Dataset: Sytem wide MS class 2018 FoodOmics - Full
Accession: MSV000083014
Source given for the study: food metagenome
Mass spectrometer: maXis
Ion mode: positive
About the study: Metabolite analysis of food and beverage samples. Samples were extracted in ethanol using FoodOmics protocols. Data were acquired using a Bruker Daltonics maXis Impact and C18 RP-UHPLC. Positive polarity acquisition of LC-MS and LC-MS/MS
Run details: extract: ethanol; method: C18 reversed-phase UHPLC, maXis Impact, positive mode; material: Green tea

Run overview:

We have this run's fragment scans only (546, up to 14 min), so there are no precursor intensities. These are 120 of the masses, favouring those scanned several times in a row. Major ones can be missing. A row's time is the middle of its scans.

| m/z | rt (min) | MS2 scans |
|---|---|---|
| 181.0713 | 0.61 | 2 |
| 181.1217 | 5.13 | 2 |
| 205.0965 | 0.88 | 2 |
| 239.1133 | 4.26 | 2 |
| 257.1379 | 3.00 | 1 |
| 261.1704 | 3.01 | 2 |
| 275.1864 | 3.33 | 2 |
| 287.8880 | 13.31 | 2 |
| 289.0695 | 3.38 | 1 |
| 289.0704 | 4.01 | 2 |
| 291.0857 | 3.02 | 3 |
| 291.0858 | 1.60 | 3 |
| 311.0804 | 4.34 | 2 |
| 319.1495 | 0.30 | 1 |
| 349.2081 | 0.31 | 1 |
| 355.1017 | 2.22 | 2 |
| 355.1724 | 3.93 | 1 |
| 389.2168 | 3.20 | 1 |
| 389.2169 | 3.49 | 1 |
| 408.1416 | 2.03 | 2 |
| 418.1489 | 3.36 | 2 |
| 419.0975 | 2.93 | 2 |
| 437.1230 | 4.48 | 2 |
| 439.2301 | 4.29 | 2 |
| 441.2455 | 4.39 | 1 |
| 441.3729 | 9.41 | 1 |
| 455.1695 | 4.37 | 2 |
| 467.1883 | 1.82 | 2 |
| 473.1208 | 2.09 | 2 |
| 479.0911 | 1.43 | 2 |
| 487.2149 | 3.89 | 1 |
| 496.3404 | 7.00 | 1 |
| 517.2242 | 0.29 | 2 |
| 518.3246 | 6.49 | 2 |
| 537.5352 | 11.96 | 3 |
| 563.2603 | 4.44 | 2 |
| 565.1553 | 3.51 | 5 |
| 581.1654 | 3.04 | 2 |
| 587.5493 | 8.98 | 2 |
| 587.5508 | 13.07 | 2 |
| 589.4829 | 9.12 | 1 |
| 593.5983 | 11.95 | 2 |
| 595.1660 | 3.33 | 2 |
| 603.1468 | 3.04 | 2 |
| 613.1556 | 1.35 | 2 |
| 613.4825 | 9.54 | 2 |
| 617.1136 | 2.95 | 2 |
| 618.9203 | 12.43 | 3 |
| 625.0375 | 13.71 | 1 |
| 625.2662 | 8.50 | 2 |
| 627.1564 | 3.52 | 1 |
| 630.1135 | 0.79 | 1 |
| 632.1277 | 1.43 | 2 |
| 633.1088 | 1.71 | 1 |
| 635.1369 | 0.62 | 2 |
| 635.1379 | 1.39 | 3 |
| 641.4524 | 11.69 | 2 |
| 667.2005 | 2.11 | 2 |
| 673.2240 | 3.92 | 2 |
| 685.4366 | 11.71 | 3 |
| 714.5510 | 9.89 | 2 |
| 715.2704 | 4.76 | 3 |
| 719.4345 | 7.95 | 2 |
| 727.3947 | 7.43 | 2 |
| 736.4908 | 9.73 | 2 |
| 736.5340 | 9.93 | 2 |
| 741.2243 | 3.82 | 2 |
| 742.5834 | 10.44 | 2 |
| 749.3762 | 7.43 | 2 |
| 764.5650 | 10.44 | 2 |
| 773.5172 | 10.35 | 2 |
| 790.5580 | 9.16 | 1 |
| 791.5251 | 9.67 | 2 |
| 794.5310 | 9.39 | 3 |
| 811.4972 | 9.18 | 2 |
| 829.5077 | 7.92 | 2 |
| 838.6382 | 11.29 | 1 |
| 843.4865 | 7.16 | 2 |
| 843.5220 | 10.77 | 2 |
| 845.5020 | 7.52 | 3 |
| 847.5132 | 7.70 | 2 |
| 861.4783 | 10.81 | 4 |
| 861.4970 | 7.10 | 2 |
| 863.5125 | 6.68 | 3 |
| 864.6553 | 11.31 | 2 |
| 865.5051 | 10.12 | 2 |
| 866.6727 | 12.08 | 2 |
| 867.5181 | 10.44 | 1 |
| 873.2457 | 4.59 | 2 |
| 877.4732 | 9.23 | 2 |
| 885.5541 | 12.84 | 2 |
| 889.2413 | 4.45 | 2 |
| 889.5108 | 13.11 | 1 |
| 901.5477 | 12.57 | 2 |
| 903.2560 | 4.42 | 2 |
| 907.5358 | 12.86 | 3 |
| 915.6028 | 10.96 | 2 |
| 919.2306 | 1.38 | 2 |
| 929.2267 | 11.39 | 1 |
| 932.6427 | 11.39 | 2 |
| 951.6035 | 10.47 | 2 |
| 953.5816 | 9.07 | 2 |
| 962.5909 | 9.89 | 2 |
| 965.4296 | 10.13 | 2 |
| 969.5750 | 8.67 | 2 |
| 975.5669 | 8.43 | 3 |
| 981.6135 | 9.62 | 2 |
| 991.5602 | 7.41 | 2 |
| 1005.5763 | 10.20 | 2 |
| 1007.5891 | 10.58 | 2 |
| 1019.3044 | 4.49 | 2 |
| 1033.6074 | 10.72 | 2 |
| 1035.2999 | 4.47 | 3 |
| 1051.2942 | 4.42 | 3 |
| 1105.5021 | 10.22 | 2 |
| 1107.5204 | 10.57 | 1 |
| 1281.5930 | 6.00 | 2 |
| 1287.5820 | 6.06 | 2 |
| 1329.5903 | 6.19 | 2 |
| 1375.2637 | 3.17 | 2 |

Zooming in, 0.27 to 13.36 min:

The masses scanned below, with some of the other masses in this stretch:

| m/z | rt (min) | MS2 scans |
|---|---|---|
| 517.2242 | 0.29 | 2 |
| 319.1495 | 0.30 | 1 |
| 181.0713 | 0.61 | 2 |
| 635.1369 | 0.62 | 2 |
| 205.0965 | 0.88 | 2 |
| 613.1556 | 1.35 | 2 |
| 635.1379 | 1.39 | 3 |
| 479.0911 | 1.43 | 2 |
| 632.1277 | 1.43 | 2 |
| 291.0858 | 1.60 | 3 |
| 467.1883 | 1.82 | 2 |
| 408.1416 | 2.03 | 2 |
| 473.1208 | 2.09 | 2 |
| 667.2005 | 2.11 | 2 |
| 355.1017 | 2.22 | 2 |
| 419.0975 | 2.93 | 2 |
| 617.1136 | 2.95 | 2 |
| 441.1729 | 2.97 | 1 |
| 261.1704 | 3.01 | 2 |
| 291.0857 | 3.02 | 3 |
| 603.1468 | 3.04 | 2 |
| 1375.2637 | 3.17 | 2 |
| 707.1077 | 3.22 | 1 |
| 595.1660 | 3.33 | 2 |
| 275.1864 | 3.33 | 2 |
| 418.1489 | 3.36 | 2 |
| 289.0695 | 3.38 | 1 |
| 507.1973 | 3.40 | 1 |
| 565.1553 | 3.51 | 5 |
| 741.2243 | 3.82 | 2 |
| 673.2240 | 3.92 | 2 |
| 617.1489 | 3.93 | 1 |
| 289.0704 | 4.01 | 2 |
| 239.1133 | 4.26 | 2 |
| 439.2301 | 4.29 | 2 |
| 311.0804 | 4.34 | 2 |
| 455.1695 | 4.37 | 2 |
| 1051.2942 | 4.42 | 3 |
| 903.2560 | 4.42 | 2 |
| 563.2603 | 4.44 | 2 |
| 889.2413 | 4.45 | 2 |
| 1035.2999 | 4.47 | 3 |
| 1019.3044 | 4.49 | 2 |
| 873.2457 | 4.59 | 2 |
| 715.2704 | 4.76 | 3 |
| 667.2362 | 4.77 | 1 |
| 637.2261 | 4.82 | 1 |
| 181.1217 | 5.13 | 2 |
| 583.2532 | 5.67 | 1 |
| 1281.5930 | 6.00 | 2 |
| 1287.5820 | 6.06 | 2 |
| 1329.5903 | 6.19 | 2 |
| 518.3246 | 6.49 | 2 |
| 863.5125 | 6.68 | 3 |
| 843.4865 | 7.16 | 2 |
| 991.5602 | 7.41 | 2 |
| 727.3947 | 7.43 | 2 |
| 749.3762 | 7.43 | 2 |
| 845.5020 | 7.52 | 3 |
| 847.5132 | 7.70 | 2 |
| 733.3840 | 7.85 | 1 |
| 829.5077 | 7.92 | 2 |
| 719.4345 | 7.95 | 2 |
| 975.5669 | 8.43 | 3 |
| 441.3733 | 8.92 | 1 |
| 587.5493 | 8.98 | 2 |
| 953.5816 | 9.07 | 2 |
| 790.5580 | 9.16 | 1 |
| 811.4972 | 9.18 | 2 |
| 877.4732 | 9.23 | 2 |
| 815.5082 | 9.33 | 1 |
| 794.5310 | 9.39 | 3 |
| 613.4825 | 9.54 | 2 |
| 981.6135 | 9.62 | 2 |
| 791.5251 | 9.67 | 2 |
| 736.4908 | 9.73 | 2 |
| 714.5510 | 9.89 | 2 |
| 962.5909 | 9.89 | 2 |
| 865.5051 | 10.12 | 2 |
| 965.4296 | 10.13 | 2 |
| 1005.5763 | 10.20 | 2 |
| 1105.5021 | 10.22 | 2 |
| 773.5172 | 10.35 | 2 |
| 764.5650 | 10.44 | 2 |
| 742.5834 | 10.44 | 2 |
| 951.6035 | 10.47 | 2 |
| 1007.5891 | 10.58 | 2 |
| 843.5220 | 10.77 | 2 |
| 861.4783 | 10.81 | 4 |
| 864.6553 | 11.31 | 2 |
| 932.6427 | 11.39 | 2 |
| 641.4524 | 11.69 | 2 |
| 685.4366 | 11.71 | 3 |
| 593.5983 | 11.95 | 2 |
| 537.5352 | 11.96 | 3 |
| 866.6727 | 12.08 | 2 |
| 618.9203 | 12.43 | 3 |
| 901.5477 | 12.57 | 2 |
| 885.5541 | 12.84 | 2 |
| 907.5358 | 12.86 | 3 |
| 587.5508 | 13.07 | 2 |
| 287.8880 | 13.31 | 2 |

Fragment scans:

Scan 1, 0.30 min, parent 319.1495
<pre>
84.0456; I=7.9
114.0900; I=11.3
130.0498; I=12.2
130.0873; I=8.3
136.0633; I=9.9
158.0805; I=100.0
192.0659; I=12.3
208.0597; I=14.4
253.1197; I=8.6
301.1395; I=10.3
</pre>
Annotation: Ion formula probably C13H23N2O7+.
Peak formulas, by exact mass:
- 114.0900 C6H12NO+
- 130.0498 C5H8NO3+
- 158.0805 C7H12NO3+
- 192.0659 C10H10NO3+
- 208.0597 C10H10NO4+
- 301.1395 C13H21N2O6+ (loss of H2O)

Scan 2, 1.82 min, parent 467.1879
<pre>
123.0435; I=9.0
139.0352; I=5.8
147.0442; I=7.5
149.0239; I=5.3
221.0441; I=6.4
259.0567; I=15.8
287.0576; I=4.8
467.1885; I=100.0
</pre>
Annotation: C21H32NaO10+; most likely C21H32O10 as [M+Na]+. No structure assigned. This scan alone may not settle the call.
Peak formulas, by exact mass:
- 123.0435 C7H7O2+
- 139.0352 C5H8NaO3+
- 147.0442 C9H7O2+
- 149.0239 C8H5O3+
- 221.0441 C11H9O5+
- 259.0567 C12H12NaO5+
- 467.1885 precursor

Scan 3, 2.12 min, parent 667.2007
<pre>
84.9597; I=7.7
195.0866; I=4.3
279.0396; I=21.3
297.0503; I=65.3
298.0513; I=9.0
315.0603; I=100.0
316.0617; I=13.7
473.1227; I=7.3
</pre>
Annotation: Candidate ion formulas, none certain: C32H36NaO14+, score 0.09. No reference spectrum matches.

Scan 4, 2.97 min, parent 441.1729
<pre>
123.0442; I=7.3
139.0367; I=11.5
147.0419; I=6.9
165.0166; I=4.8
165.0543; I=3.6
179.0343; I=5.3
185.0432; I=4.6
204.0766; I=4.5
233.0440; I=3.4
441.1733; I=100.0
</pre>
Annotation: Tentatively COc1cc(CCCO)ccc1OC(CO)COC1OC(CO)C(O)C(O)C1O or a related isomer (C19H30O10, [M+Na]+).
Peak formulas, by exact mass:
- 123.0442 C7H7O2+
- 139.0367 C5H8NaO3+
- 147.0419 C7H8NaO2+
- 165.0166 C8H5O4+
- 165.0543 C9H9O3+
- 179.0343 C9H7O4+
- 185.0432 C8H9O5+
- 204.0766 C12H12O3+•
- 233.0440 C12H9O5+
- 441.1733 precursor
Chance of each structure for C19H30O10 [M+Na]+:
- COc1cc(CCCO)ccc1OC(CO)COC1OC(CO)C(O)C(O)C1O 10%
- none of these 90%

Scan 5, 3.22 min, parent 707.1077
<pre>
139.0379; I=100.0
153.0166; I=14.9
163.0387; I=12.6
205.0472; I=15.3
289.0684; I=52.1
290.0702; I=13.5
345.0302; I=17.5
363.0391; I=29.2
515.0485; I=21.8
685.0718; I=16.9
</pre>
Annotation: Candidate ion formulas, none certain: C30H27O20+, score 0.59. The first would be C30H26O20 as [M+H]+. Assuming C30H27O20+: assigned product ions: 515.0485 C16H19O19+, 363.0391 C9H15O15+, 289.0684 C15H13O6+, 205.0472 C11H9O4+, 163.0387 C9H7O3+, 153.0166 C7H5O4+, 139.0379 C7H7O3+. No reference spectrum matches.

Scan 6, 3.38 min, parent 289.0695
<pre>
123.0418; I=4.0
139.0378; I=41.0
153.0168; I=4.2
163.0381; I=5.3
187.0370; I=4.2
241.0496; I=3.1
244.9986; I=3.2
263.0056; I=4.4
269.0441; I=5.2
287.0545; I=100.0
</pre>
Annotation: C15H13O6+; most likely C15H12O6 as [M+H]+. No structure assigned.

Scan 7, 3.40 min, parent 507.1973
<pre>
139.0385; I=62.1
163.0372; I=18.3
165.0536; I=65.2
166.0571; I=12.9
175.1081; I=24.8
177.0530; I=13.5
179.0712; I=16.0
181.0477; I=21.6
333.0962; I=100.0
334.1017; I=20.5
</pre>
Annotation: C24H31N2O10+; most likely C24H30N2O10 as [M+H]+. No structure assigned.
Peak formulas, by exact mass:
- 139.0385 C7H7O3+
- 163.0372 C9H7O3+
- 165.0536 C9H9O3+
- 175.1081 C7H15N2O3+
- 177.0530 C10H9O3+
- 179.0712 C13H9N+•
- 181.0477 C9H9O4+
- 333.0962 C17H17O7+

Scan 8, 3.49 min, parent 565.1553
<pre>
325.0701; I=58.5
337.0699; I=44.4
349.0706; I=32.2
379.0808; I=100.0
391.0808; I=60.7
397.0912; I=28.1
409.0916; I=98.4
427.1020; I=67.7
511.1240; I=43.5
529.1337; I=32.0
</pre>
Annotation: Composition C26H29O14+; not identified further. Class: Flavonoids.
Peak formulas, by exact mass:
- 325.0701 C18H13O6+
- 337.0699 C19H13O6+
- 397.0912 C21H17O8+
- 427.1020 C22H19O9+
- 511.1240 C26H23O11+ (loss of 3 H2O)
- 529.1337 C26H25O12+ (loss of 2 H2O)

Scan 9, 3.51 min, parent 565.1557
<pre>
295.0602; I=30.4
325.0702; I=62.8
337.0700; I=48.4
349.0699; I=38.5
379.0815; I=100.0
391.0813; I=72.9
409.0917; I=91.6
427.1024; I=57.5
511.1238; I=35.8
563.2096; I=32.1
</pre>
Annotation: Composition C26H29O14+; not identified further. Class: Flavonoids.
Peak formulas, by exact mass:
- 295.0602 C17H11O5+
- 325.0702 C18H13O6+
- 337.0700 C19H13O6+
- 427.1024 C22H19O9+
- 511.1238 C26H23O11+ (loss of 3 H2O)

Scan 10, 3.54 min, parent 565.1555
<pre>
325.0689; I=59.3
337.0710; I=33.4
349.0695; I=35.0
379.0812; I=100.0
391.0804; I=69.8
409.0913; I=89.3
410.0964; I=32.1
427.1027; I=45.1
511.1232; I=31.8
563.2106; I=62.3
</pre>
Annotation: Composition C26H29O14+; not identified further. Class: Flavonoids.
Peak formulas, by exact mass:
- 325.0689 C18H13O6+
- 337.0710 C19H13O6+
- 427.1027 C22H19O9+
- 511.1232 C26H23O11+ (loss of 3 H2O)

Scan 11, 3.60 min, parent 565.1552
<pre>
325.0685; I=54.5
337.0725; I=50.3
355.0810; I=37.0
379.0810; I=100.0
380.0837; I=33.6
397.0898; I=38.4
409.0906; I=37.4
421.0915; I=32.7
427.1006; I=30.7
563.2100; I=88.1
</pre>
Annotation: Composition C26H29O14+; not identified further. Class: Flavonoids.
Peak formulas, by exact mass:
- 325.0685 C18H13O6+
- 337.0725 C12H17O11+
- 355.0810 C19H15O7+
- 397.0898 C21H17O8+
- 421.0915 C23H17O8+
- 427.1006 C22H19O9+

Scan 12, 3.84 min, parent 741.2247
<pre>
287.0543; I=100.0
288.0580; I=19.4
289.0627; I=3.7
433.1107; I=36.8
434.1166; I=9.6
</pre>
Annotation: C33H41O19+; most likely C33H40O19 as [M+H]+. No structure assigned. Class: Flavonoids.
Peak formulas, by exact mass:
- 287.0543 C15H11O6+
- 433.1107 C21H21O10+
Chance of each structure for C33H40O19 [M+H]+:
- CC1OC(Oc2cc(O)c3c(=O)c(OC4OC(C)C(O)C(O)C4OC4OC(CO)C(O)C(O)C4O)c(-c4ccc(O)cc4)oc3c2)C(O)C(O)C1O 13%
- CC1OC(Oc2cc(O)c3c(=O)c(OC4OC(C)C(OC5OC(CO)C(O)C(O)C5O)C(O)C4O)c(-c4ccc(O)cc4)oc3c2)C(O)C(O)C1O 13%
- Kaempferol-3-Glucoside-2''-Rhamnoside-7-Rhamnoside, CC1OC(Oc2cc(O)c3c(=O)c(OC4OC(CO)C(O)C(O)C4OC4OC(C)C(O)C(O)C4O)c(-c4ccc(O)cc4)oc3c2)C(O)C(O)C1O 8%
- CC1OC(Oc2c(-c3ccc(O)cc3)oc3cc(OC4OC(CO)C(O)C(O)C4OC4OC(C)C(O)C(O)C4O)cc(O)c3c2=O)C(O)C(O)C1O 8%
- none of these 58%

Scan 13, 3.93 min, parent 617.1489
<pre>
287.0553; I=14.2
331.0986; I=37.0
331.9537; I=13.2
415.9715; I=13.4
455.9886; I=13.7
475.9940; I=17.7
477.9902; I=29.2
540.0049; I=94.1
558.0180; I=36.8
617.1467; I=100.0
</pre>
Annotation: Composition C27H30NaO15+; not identified further. Some main peaks are unassigned, so the spectrum may be mixed.

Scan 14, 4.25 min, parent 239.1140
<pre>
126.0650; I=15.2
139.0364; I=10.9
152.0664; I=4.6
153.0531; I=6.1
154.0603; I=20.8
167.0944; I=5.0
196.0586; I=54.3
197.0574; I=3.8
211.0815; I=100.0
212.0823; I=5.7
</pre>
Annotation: [M+H]+ of C10H14N4O3; best candidate, uncertain: 8-Ethoxycaffeine, CCOc1nc2c(c(=O)n(C)c(=O)n2C)n1C. Class: Imidazopyrimidines.
Peak formulas, by exact mass:
- 126.0650 C5H8N3O+
- 139.0364 C5H5N3O2+•
- 153.0531 C8H9O3+ (loss of C2H6N4)
- 154.0603 C6H8N3O2+ (loss of C4H7NO)
- 196.0586 C7H8N4O3+•
- 211.0815 C8H11N4O3+ (loss of C2H4)
Chance of each structure for C10H14N4O3 [M+H]+:
- 8-Ethoxycaffeine, CCOc1nc2c(c(=O)n(C)c(=O)n2C)n1C 69%
- none of these 31%

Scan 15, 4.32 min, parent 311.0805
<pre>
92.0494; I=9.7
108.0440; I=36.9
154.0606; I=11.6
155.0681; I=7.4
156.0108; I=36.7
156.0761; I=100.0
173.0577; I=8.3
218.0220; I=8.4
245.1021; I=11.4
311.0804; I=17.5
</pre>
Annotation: [M+H]+ of C12H14N4O4S, probably Sulfadimethoxine, COc1cc(NS(=O)(=O)c2ccc(N)cc2)nc(OC)n1. Class: Benzene and substituted derivatives.
Peak formulas, by exact mass:
- 92.0494 C6H6N+ from *c1ccc(N)cc1
- 108.0440 C6H6NO+
- 154.0606 C6H8N3O2+ from *Nc1cc(OC)nc(OC)n1
- 156.0108 C6H6NO2S+ from *S(=O)(=O)c1ccc(N)cc1
- 156.0761 C6H10N3O2+ from *Nc1cc(OC)nc(OC)n1
- 218.0220 C6H8N3O4S+ from *S(=O)(=O)Nc1cc(OC)nc(OC)n1
- 245.1021 C12H13N4O2+ (loss of H2O2S)
- 311.0804 precursor
Chance of each structure for C12H14N4O4S [M+H]+:
- Sulfadimethoxine, COc1cc(NS(=O)(=O)c2ccc(N)cc2)nc(OC)n1 79%
- sulphamoprine, COc1cc(OC)nc(NS(=O)(=O)c2ccc(N)cc2)n1 9%
- Sulfadoxine, COc1ncnc(NS(=O)(=O)c2ccc(N)cc2)c1OC 5%
- none of these 7%

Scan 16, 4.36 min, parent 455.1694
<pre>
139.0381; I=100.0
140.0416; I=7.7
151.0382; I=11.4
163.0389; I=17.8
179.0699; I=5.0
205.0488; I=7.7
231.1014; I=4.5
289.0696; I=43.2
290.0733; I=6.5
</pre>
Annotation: Ion formula probably C25H27O8+.
Peak formulas, by exact mass:
- 139.0381 C7H7O3+
- 151.0382 C8H7O3+
- 163.0389 C9H7O3+
- 179.0699 C10H11O3+
- 205.0488 C11H9O4+
- 231.1014 C14H15O3+
- 289.0696 C15H13O6+

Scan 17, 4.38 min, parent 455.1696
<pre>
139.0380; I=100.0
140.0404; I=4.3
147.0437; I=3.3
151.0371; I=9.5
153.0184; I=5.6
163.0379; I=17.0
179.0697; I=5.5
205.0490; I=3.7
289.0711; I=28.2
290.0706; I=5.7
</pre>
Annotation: Ion formula probably C25H27O8+.
Peak formulas, by exact mass:
- 139.0380 C7H7O3+
- 151.0371 C8H7O3+
- 153.0184 C7H5O4+
- 163.0379 C9H7O3+
- 179.0697 C10H11O3+
- 289.0711 C15H13O6+

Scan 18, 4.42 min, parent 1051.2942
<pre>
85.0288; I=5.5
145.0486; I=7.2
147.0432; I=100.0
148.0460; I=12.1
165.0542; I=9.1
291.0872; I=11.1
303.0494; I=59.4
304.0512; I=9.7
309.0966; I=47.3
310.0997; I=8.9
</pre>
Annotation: C47H55O27+; most likely C47H54O27 as [M+H]+. No structure assigned. Class: Flavonoids.
Peak formulas, by exact mass:
- 85.0288 C4H5O2+
- 145.0486 C6H9O4+
- 147.0432 C9H7O2+
- 165.0542 C9H9O3+
- 291.0872 C15H15O6+
- 303.0494 C15H11O7+
- 309.0966 C15H17O7+
Chance of each structure for C47H54O27 [M+H]+:
- Camelliquercetiside A, CC1OC(OCC2OC(Oc3c(-c4ccc(O)c(O)c4)oc4cc(O)cc(O)c4c3=O)C(OC(=O)C=Cc3ccc(O)cc3)C(OC3OCC(O)C(O)C3O)C2O)C(O)C(OC2OC(CO)C(O)C(O)C2O)C1O 11%
- none of these 89%

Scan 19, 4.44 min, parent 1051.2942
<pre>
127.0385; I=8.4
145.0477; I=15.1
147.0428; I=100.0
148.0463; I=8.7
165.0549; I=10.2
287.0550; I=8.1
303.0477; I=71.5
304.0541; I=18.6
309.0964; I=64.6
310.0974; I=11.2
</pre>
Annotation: C47H55O27+; most likely C47H54O27 as [M+H]+. No structure assigned. Class: Flavonoids.
Peak formulas, by exact mass:
- 127.0385 C6H7O3+
- 145.0477 C6H9O4+
- 147.0428 C9H7O2+
- 165.0549 C9H9O3+
- 287.0550 C15H11O6+
- 303.0477 C15H11O7+
- 304.0541 C15H12O7+•
- 309.0964 C15H17O7+
Chance of each structure for C47H54O27 [M+H]+:
- Camelliquercetiside A, CC1OC(OCC2OC(Oc3c(-c4ccc(O)c(O)c4)oc4cc(O)cc(O)c4c3=O)C(OC(=O)C=Cc3ccc(O)cc3)C(OC3OCC(O)C(O)C3O)C2O)C(O)C(OC2OC(CO)C(O)C(O)C2O)C1O 11%
- none of these 89%

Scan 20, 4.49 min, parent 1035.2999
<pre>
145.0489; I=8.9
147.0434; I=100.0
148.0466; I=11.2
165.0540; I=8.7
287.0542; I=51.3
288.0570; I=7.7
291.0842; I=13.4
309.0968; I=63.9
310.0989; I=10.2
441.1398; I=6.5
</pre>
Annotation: Tentatively CC1OC(OCC2OC(Oc3c(-c4ccc(O)cc4)oc4cc(O)cc(O)c4c3=O)C(OC(=O)C=Cc3ccc(O)cc3)C(OC3OCC(O)C(O)C3O)C2O)C(O)C(OC2OC(CO)C(O)C(O)C2O)C1O or a related isomer (C47H54O26, [M+H]+). Class: Flavonoids.
Peak formulas, by exact mass:
- 145.0489 C6H9O4+
- 147.0434 C9H7O2+
- 165.0540 C9H9O3+
- 287.0542 C15H11O6+
- 291.0842 C15H15O6+
- 309.0968 C15H17O7+
Chance of each structure for C47H54O26 [M+H]+:
- CC1OC(OCC2OC(Oc3c(-c4ccc(O)cc4)oc4cc(O)cc(O)c4c3=O)C(OC(=O)C=Cc3ccc(O)cc3)C(OC3OCC(O)C(O)C3O)C2O)C(O)C(OC2OC(CO)C(O)C(O)C2O)C1O 40%
- CC1OC(OCC2OC(Oc3c(-c4ccc(O)cc4)oc4cc(O)cc(O)c4c3=O)C(OC(=O)C=Cc3ccc(O)cc3)C(OC3OC(CO)C(O)C(O)C3O)C2O)C(O)C(OC2OCC(O)C(O)C2O)C1O (in silico) 4%
- none of these 56%

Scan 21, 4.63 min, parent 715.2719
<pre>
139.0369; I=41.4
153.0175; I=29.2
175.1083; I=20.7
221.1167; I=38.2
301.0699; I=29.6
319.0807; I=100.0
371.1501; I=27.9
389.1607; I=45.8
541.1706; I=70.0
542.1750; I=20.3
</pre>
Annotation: Candidate ion formulas, none certain: C38H44NaO12+, score 0.10. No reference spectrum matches.

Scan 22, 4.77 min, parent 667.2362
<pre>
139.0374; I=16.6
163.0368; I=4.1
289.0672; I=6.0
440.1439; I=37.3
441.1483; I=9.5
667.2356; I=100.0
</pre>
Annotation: C33H40NaO13+; most likely C33H40O13 as [M+Na]+. No structure assigned. Class: Furanoid lignans.
Peak formulas, by exact mass:
- 139.0374 C7H7O3+
- 163.0368 C7H8NaO3+
- 667.2356 precursor
Chance of each structure for C33H40O13 [M+Na]+:
- COc1cc(C(O)C(CO)Oc2c(OC)cc(C3OCC4C(c5cc(OC)c(O)c(OC)c5)OCC34)cc2OC)cc(OC)c1O 11%
- COc1cc(C2OCC3C(c4cc(OC)c(OC(CO)C(O)c5ccc(OC)c(O)c5OC)c(OC)c4)OCC23)cc(OC)c1O 9%
- none of these 80%

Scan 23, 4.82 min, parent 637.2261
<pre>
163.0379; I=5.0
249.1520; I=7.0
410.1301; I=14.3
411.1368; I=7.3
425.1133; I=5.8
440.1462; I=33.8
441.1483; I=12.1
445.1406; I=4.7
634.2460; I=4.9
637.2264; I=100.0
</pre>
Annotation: Tentatively COc1ccc(C(O)C(CO)Oc2c(OC)cc(C3OCC4C(c5cc(OC)c(O)c(OC)c5)OCC34)cc2OC)cc1O or a related isomer (C32H38O12, [M+Na]+). Class: Furanoid lignans.
Peak formulas, by exact mass:
- 163.0379 C9H7O3+
- 410.1301 C21H23NaO7+•
- 411.1368 C21H24NaO7+
- 440.1462 C24H24O8+•
- 637.2264 precursor

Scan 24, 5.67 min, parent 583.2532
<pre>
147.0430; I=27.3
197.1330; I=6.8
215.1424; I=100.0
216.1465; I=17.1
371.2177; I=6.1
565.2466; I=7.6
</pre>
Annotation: Ion formula probably C32H39O10+.
Peak formulas, by exact mass:
- 147.0430 C9H7O2+
- 197.1330 C15H17+
- 215.1424 C15H19O+
- 371.2177 C23H31O4+

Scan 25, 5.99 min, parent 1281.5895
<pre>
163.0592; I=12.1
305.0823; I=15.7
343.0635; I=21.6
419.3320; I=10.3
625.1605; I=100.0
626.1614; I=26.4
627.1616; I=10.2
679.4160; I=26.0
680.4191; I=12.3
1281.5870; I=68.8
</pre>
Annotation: Ion formula probably C61H94NaO27+. Some main peaks are unassigned, so the spectrum may be mixed.

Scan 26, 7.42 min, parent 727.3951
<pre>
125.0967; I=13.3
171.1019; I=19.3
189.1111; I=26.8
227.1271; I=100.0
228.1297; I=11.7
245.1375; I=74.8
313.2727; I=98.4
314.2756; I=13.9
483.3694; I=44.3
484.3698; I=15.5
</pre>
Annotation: Tentatively the lipid SQDG 25:1;O2 (C34H62O14S, [M+H]+).
Peak formulas, by exact mass:
- 125.0967 C8H13O+
- 171.1019 C9H15O3+
- 189.1111 C9H17O4+
- 227.1271 C12H19O4+
- 245.1375 C12H21O5+
- 313.2727 C19H37O3+
- 483.3694 C28H51O6+

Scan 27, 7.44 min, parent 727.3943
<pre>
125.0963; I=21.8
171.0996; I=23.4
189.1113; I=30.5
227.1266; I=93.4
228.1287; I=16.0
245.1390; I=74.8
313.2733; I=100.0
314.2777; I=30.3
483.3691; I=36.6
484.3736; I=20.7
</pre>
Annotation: Tentatively the lipid SQDG 25:1;O2 (C34H62O14S, [M+H]+).
Peak formulas, by exact mass:
- 125.0963 C8H13O+
- 171.0996 C9H15O3+
- 189.1113 C9H17O4+
- 227.1266 C12H19O4+
- 245.1390 C12H21O5+
- 313.2733 C19H37O3+
- 483.3691 C28H51O6+

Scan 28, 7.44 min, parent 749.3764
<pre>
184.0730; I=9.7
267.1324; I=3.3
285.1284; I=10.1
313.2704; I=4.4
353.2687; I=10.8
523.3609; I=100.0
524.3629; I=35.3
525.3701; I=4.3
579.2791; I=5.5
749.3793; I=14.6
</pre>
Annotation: Comes out with scan 26, and together they fit one molecule, C34H62O14S, as [M+H]+ there and [M+Na]+ here. Tentatively the lipid SQDG 25:1;O2 (C34H62O14S, [M+Na]+). Another ion of the same compound would help confirm this.
Peak formulas, by exact mass:
- 313.2704 C19H37O3+
- 353.2687 C21H37O4+
- 749.3793 precursor

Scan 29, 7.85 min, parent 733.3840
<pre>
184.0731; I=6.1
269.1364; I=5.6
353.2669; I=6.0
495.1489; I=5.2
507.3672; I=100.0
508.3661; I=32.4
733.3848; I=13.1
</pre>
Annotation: Candidate ion formulas, none certain: C39H57O13+, score 0.09. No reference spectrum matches.

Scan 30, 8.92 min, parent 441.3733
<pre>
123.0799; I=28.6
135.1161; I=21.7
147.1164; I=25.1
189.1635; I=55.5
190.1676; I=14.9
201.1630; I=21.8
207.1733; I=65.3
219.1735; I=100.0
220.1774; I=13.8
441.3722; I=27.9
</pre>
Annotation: C30H49O2+; most likely C30H48O2 as [M+H]+. No structure assigned.
Peak formulas, by exact mass:
- 123.0799 C8H11O+
- 135.1161 C10H15+
- 147.1164 C11H15+
- 189.1635 C14H21+
- 201.1630 C15H21+
- 207.1733 C14H23O+
- 219.1735 C15H23O+
- 441.3722 precursor

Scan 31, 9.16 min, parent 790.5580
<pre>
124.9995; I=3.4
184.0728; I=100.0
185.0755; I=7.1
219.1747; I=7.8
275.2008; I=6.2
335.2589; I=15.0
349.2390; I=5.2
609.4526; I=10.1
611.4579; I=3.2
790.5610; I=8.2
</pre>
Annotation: C42H81NO10P+; most likely C42H80NO10P as [M+H]+. No structure assigned. Class: Glycerophospholipids.
Peak formulas, by exact mass:
- 184.0728 C5H15NO4P+
- 219.1747 C15H23O+
- 275.2008 C18H27O2+
- 790.5610 precursor

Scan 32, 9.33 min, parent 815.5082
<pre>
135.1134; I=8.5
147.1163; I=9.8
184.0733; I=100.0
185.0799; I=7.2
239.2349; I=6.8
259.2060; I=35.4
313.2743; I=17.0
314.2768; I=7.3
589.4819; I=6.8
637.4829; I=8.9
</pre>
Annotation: Fragments with one fitting formula: 147.1163 C11H15+. Formula: undetermined. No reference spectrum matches.

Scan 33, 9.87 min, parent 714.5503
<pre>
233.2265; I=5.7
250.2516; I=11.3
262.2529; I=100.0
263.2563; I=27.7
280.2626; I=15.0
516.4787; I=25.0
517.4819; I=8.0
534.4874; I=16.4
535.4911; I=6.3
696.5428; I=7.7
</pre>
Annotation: Tentatively the lipid HexCer 34:2;O3 (C40H75NO9, [M+H]+).
Peak formulas, by exact mass:
- 233.2265 C17H29+
- 250.2516 C17H32N+
- 262.2529 C18H32N+
- 280.2626 C18H34NO+
- 516.4787 C34H62NO2+
- 534.4874 C34H64NO3+
- 696.5428 C40H74NO8+ (loss of H2O)

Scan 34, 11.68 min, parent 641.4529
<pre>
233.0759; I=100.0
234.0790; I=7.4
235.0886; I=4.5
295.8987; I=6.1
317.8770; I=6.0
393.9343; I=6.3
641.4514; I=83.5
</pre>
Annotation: Candidate ion formulas, none certain: C36H66O7P+, score 0.20. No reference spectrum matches.

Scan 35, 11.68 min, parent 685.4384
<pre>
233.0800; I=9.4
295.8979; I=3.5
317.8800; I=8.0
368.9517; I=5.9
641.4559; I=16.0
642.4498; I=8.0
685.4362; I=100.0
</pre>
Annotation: Ion formula probably C42H63NaO4P+. Another ion of the same compound would help confirm this.

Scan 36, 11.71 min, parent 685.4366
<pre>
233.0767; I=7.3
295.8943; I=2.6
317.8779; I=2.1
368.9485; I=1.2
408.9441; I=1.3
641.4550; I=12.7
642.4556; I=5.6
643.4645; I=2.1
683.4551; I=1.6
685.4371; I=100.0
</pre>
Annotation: Composition C42H63NaO4P+; not identified further. Another ion of the same compound would help confirm this.

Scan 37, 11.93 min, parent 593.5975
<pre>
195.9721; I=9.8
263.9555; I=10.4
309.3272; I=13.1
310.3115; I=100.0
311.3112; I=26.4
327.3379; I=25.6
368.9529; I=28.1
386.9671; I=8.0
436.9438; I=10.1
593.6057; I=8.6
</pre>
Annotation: Likely CCCCCCCCCCCCCCCCCC(=O)NCCNC(=O)CCCCCCCCCCCCCCCCC or a close isomer (C38H76N2O2, [M+H]+). Class: Fatty Acyls.
Peak formulas, by exact mass:
- 309.3272 C20H41N2+
- 310.3115 C20H40NO+
- 327.3379 C20H43N2O+

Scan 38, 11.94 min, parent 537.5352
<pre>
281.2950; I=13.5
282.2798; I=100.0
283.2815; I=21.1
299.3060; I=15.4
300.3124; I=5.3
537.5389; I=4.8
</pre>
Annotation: Tentatively N-[2-(hexadecanoylamino)ethyl]hexadecanamide, CCCCCCCCCCCCCCCC(=O)NCCNC(=O)CCCCCCCCCCCCCCC or a related isomer (C34H68N2O2, [M+H]+). Class: Fatty Acyls.
Peak formulas, by exact mass:
- 281.2950 C18H37N2+
- 282.2798 C18H36NO+
- 299.3060 C18H39N2O+
- 537.5389 precursor

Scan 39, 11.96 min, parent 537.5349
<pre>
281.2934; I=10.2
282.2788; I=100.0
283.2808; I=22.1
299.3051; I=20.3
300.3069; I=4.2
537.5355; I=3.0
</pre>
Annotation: Tentatively N-[2-(hexadecanoylamino)ethyl]hexadecanamide, CCCCCCCCCCCCCCCC(=O)NCCNC(=O)CCCCCCCCCCCCCCC or a related isomer (C34H68N2O2, [M+H]+). Class: Fatty Acyls.
Peak formulas, by exact mass:
- 281.2934 C18H37N2+
- 282.2788 C18H36NO+
- 299.3051 C18H39N2O+
- 537.5355 precursor

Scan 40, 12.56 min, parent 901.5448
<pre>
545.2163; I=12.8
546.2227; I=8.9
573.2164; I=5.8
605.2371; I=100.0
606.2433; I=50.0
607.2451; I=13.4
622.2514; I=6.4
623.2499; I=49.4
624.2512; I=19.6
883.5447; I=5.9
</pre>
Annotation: Tentatively C=Cc1c(C)c2cc3nc(c4c5[nH]c(cc6nc(cc1[nH]2)C(C=O)=C6CC)c(C)c5C(=O)C4(O)C(=O)OC)C(CCC(=O)OCC=C(C)CCCC(C)CCCC(C)CCCC(C)C)C3C or a related isomer (C55H72N4O7, [M+H]+). Class: Tetrapyrroles and derivatives.
Peak formulas, by exact mass:
- 545.2163 C33H29N4O4+
- 605.2371 C35H33N4O6+
- 606.2433 C37H36NO7+
- 622.2514 C36H36N3O7+
- 623.2499 C35H35N4O7+

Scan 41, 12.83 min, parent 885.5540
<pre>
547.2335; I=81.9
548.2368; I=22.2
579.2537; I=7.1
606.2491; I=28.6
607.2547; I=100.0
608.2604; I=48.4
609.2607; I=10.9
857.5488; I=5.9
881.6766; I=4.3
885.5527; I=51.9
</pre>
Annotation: C55H73N4O6+; most likely C55H72N4O6 as [M+H]+. No structure assigned. Class: Tetrapyrroles and derivatives.
Peak formulas, by exact mass:
- 547.2335 C33H31N4O4+
- 579.2537 C34H35N4O5+
- 606.2491 C35H34N4O6+•
- 607.2547 C35H35N4O6+
- 857.5488 C54H73N4O5+ (loss of CO)
- 885.5527 precursor

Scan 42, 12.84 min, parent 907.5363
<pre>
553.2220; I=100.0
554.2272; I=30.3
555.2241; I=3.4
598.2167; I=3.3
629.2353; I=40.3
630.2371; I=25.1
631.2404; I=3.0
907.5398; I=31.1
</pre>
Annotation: Comes out with scan 41, and the two masses fit one molecule, C55H72N4O6, as [M+H]+ there and [M+Na]+ here. That would make the ion C55H72N4NaO6+.
Chance of each structure for C55H72N4O6 [M+Na]+:
- Pheophytin-b, C=Cc1c(C)c2cc3nc(c4c5[nH]c(cc6nc(cc1[nH]2)C(C=O)=C6CC)c(C)c5C(=O)C4C(=O)OC)C(CCC(=O)OCC=C(C)CCCC(C)CCCC(C)CCCC(C)C)C3C 13%
- none of these 87%

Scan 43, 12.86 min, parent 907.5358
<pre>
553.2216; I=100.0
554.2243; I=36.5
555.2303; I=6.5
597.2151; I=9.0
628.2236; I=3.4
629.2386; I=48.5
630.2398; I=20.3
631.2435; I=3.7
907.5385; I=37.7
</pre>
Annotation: Appears at about the same time as scan 41, and the two masses fit one molecule, C55H72N4O6, as [M+H]+ there and [M+Na]+ here. That would make the ion C55H72N4NaO6+.
Chance of each structure for C55H72N4O6 [M+Na]+:
- Pheophytin-b, C=Cc1c(C)c2cc3nc(c4c5[nH]c(cc6nc(cc1[nH]2)C(C=O)=C6CC)c(C)c5C(=O)C4C(=O)OC)C(CCC(=O)OCC=C(C)CCCC(C)CCCC(C)CCCC(C)C)C3C 13%
- none of these 87%

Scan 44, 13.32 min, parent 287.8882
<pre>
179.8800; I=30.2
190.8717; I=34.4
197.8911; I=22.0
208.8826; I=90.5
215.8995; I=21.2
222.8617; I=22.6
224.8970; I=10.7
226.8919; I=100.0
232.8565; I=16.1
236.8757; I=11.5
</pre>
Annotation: Likely inorganic or metal-containing ion.

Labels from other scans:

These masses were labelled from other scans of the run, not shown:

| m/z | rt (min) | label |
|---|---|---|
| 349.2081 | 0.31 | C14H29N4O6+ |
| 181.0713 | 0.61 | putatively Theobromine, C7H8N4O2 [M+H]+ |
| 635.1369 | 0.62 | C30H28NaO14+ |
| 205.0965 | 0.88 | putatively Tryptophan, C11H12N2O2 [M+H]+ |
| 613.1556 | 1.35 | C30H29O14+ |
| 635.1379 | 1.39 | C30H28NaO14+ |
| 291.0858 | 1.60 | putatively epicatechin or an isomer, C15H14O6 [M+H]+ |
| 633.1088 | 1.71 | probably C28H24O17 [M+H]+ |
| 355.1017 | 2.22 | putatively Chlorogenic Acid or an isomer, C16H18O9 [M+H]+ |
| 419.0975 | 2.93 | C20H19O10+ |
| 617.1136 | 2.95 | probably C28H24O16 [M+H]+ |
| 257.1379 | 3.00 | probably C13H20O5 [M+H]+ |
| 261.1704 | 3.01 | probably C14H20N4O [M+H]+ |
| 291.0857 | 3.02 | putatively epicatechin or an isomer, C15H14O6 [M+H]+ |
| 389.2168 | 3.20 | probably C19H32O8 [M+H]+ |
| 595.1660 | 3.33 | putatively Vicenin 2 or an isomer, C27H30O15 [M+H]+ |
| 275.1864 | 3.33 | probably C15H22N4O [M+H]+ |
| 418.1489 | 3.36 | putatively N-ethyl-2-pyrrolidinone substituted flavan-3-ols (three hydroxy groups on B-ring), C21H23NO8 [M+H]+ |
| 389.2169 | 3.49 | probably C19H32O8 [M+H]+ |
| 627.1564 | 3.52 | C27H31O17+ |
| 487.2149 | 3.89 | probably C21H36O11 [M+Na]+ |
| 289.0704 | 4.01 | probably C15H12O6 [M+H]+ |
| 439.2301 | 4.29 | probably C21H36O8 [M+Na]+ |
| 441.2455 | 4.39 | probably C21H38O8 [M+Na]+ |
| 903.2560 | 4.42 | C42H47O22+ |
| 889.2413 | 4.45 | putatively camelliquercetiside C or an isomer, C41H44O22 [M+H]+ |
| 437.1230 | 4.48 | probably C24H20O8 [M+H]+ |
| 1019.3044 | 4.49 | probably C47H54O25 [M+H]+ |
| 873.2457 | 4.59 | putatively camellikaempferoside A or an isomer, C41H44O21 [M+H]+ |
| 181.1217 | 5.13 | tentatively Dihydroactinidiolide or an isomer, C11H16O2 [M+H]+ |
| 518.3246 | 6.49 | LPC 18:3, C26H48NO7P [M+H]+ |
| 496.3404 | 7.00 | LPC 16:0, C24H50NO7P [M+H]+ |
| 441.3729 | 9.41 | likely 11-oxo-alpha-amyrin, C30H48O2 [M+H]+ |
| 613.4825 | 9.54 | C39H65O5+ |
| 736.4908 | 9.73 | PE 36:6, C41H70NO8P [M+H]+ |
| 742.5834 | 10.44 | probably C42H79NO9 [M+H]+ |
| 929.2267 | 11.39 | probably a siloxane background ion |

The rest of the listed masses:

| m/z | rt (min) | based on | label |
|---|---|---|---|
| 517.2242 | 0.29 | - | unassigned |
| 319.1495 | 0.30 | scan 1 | tentatively C13H23N2O7+ |
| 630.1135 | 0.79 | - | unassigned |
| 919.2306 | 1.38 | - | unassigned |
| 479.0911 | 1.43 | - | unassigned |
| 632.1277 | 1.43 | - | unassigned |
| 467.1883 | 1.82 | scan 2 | probably C21H32O10 [M+Na]+ |
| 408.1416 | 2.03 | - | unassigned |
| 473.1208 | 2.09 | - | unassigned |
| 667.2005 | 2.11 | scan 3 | unassigned |
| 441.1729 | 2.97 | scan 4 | tentatively COc1cc(CCCO)ccc1OC(CO)COC1OC(CO)C(O)C(O)C1O or an isomer, C19H30O10 [M+Na]+ |
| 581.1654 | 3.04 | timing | probably [2M+H]+ of the molecule that gives 291.0857 (putatively epicatechin or an isomer) |
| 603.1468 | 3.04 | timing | probably [2M+Na]+ of the molecule that gives 291.0857 (putatively epicatechin or an isomer) |
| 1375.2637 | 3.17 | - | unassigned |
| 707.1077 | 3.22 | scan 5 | unassigned |
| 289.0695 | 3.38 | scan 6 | probably C15H12O6 [M+H]+ |
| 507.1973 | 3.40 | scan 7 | probably C24H30N2O10 [M+H]+ |
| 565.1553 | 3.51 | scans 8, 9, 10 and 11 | C26H29O14+ |
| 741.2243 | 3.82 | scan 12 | probably C33H40O19 [M+H]+ |
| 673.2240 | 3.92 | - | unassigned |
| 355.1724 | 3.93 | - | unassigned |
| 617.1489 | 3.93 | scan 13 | probably C27H30NaO15+ (the spectrum may be mixed) |
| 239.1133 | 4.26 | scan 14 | tentatively 8-Ethoxycaffeine, C10H14N4O3 [M+H]+ |
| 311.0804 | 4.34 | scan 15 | likely Sulfadimethoxine, C12H14N4O4S [M+H]+, often an added standard |
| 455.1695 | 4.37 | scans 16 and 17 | tentatively C25H27O8+ |
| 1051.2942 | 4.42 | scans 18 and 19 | probably C47H54O27 [M+H]+ |
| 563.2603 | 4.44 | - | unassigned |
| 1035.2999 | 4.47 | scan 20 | tentatively CC1OC(OCC2OC(Oc3c(-c4ccc(O)cc4)oc4cc(O)cc(O)c4c3=O)C(OC(=O)C=Cc3ccc(O)cc3)C(OC3OCC(O)C(O)C3O)C2O)C(O)C(OC2OC(CO)C(O)C(O)C2O)C1O or an isomer, C47H54O26 [M+H]+ |
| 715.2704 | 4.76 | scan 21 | unassigned |
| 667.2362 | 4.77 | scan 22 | probably C33H40O13 [M+Na]+ |
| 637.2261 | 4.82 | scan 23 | tentatively COc1ccc(C(O)C(CO)Oc2c(OC)cc(C3OCC4C(c5cc(OC)c(O)c(OC)c5)OCC34)cc2OC)cc1O or an isomer, C32H38O12 [M+Na]+ |
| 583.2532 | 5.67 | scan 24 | tentatively C32H39O10+ |
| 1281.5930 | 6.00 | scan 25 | tentatively C61H94NaO27+ (the spectrum may be mixed) |
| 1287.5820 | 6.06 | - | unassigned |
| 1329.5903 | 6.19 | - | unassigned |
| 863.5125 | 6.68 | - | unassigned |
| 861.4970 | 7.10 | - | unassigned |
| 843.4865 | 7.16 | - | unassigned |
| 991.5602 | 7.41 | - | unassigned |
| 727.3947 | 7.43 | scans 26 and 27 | tentatively SQDG 25:1;O2, C34H62O14S [M+H]+ |
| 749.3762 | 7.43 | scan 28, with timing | probably [M+Na]+ of the molecule that gives 727.3947 (tentatively SQDG 25:1;O2) |
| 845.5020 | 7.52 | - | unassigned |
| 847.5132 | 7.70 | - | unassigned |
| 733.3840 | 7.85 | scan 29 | unassigned |
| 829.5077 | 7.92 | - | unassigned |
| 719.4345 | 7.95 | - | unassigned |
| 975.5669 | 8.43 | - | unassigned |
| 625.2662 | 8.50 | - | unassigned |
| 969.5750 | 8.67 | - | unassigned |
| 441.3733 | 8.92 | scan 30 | probably C30H48O2 [M+H]+ |
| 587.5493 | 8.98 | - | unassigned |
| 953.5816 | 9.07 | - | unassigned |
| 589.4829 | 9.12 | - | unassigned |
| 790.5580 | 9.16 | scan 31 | probably C42H80NO10P [M+H]+ |
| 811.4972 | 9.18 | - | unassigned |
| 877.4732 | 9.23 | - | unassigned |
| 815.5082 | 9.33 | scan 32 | unassigned |
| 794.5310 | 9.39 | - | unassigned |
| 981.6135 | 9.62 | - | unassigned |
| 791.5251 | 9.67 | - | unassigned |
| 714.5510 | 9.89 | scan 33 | tentatively HexCer 34:2;O3, C40H75NO9 [M+H]+ |
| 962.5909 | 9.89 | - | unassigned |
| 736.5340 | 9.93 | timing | probably [M+Na]+ of the molecule that gives 714.5510 (tentatively HexCer 34:2;O3) |
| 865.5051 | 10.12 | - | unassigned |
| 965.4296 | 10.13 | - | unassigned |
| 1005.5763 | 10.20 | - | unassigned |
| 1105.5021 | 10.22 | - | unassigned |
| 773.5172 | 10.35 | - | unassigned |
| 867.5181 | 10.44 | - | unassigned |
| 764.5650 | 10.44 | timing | probably [M+Na]+ of the molecule that gives 742.5834 (C42H79NO9) |
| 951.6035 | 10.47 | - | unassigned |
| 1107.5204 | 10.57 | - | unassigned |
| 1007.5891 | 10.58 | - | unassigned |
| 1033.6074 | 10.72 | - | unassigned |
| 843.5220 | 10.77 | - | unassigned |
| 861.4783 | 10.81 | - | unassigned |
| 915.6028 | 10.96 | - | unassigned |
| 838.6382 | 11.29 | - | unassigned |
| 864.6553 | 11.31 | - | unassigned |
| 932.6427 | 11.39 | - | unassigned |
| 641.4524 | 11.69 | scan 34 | unassigned |
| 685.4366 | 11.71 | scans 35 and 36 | tentatively C42H63NaO4P+ |
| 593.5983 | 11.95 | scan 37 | likely CCCCCCCCCCCCCCCCCC(=O)NCCNC(=O)CCCCCCCCCCCCCCCCC or an isomer, C38H76N2O2 [M+H]+, usually a lab contaminant |
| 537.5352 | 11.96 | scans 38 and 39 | tentatively N-[2-(hexadecanoylamino)ethyl]hexadecanamide or an isomer, C34H68N2O2 [M+H]+, usually a lab contaminant |
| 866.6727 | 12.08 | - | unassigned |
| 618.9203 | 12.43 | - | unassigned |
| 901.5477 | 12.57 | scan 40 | tentatively C=Cc1c(C)c2cc3nc(c4c5[nH]c(cc6nc(cc1[nH]2)C(C=O)=C6CC)c(C)c5C(=O)C4(O)C(=O)OC)C(CCC(=O)OCC=C(C)CCCC(C)CCCC(C)CCCC(C)C)C3C or an isomer, C55H72N4O7 [M+H]+ |
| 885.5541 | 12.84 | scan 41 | probably C55H72N4O6 [M+H]+ |
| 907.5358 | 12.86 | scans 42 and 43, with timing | probably [M+Na]+ of the molecule that gives 885.5541 (C55H72N4O6) |
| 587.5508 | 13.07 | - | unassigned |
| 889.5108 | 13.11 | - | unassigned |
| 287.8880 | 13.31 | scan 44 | probably an inorganic or metal-containing ion |
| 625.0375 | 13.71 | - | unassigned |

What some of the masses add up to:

- At 3.02 min, 3 masses probably come from one molecule, putatively epicatechin or an isomer (C15H14O6): 291.0857 [M+H]+, 581.1654 [2M+H]+ and 603.1468 [2M+Na]+.
- At 7.43 min, 2 masses probably come from one molecule, tentatively SQDG 25:1;O2 (C34H62O14S): 727.3947 [M+H]+ and 749.3762 [M+Na]+.
- At 9.89 min, 2 masses probably come from one molecule, tentatively HexCer 34:2;O3 (C40H75NO9): 714.5510 [M+H]+ and 736.5340 [M+Na]+.
- At 10.44 min, 2 masses probably come from one molecule, C42H79NO9: 742.5834 [M+H]+ and 764.5650 [M+Na]+.
- At 12.84 min, 2 masses probably come from one molecule, C55H72N4O6: 885.5541 [M+H]+ and 907.5358 [M+Na]+.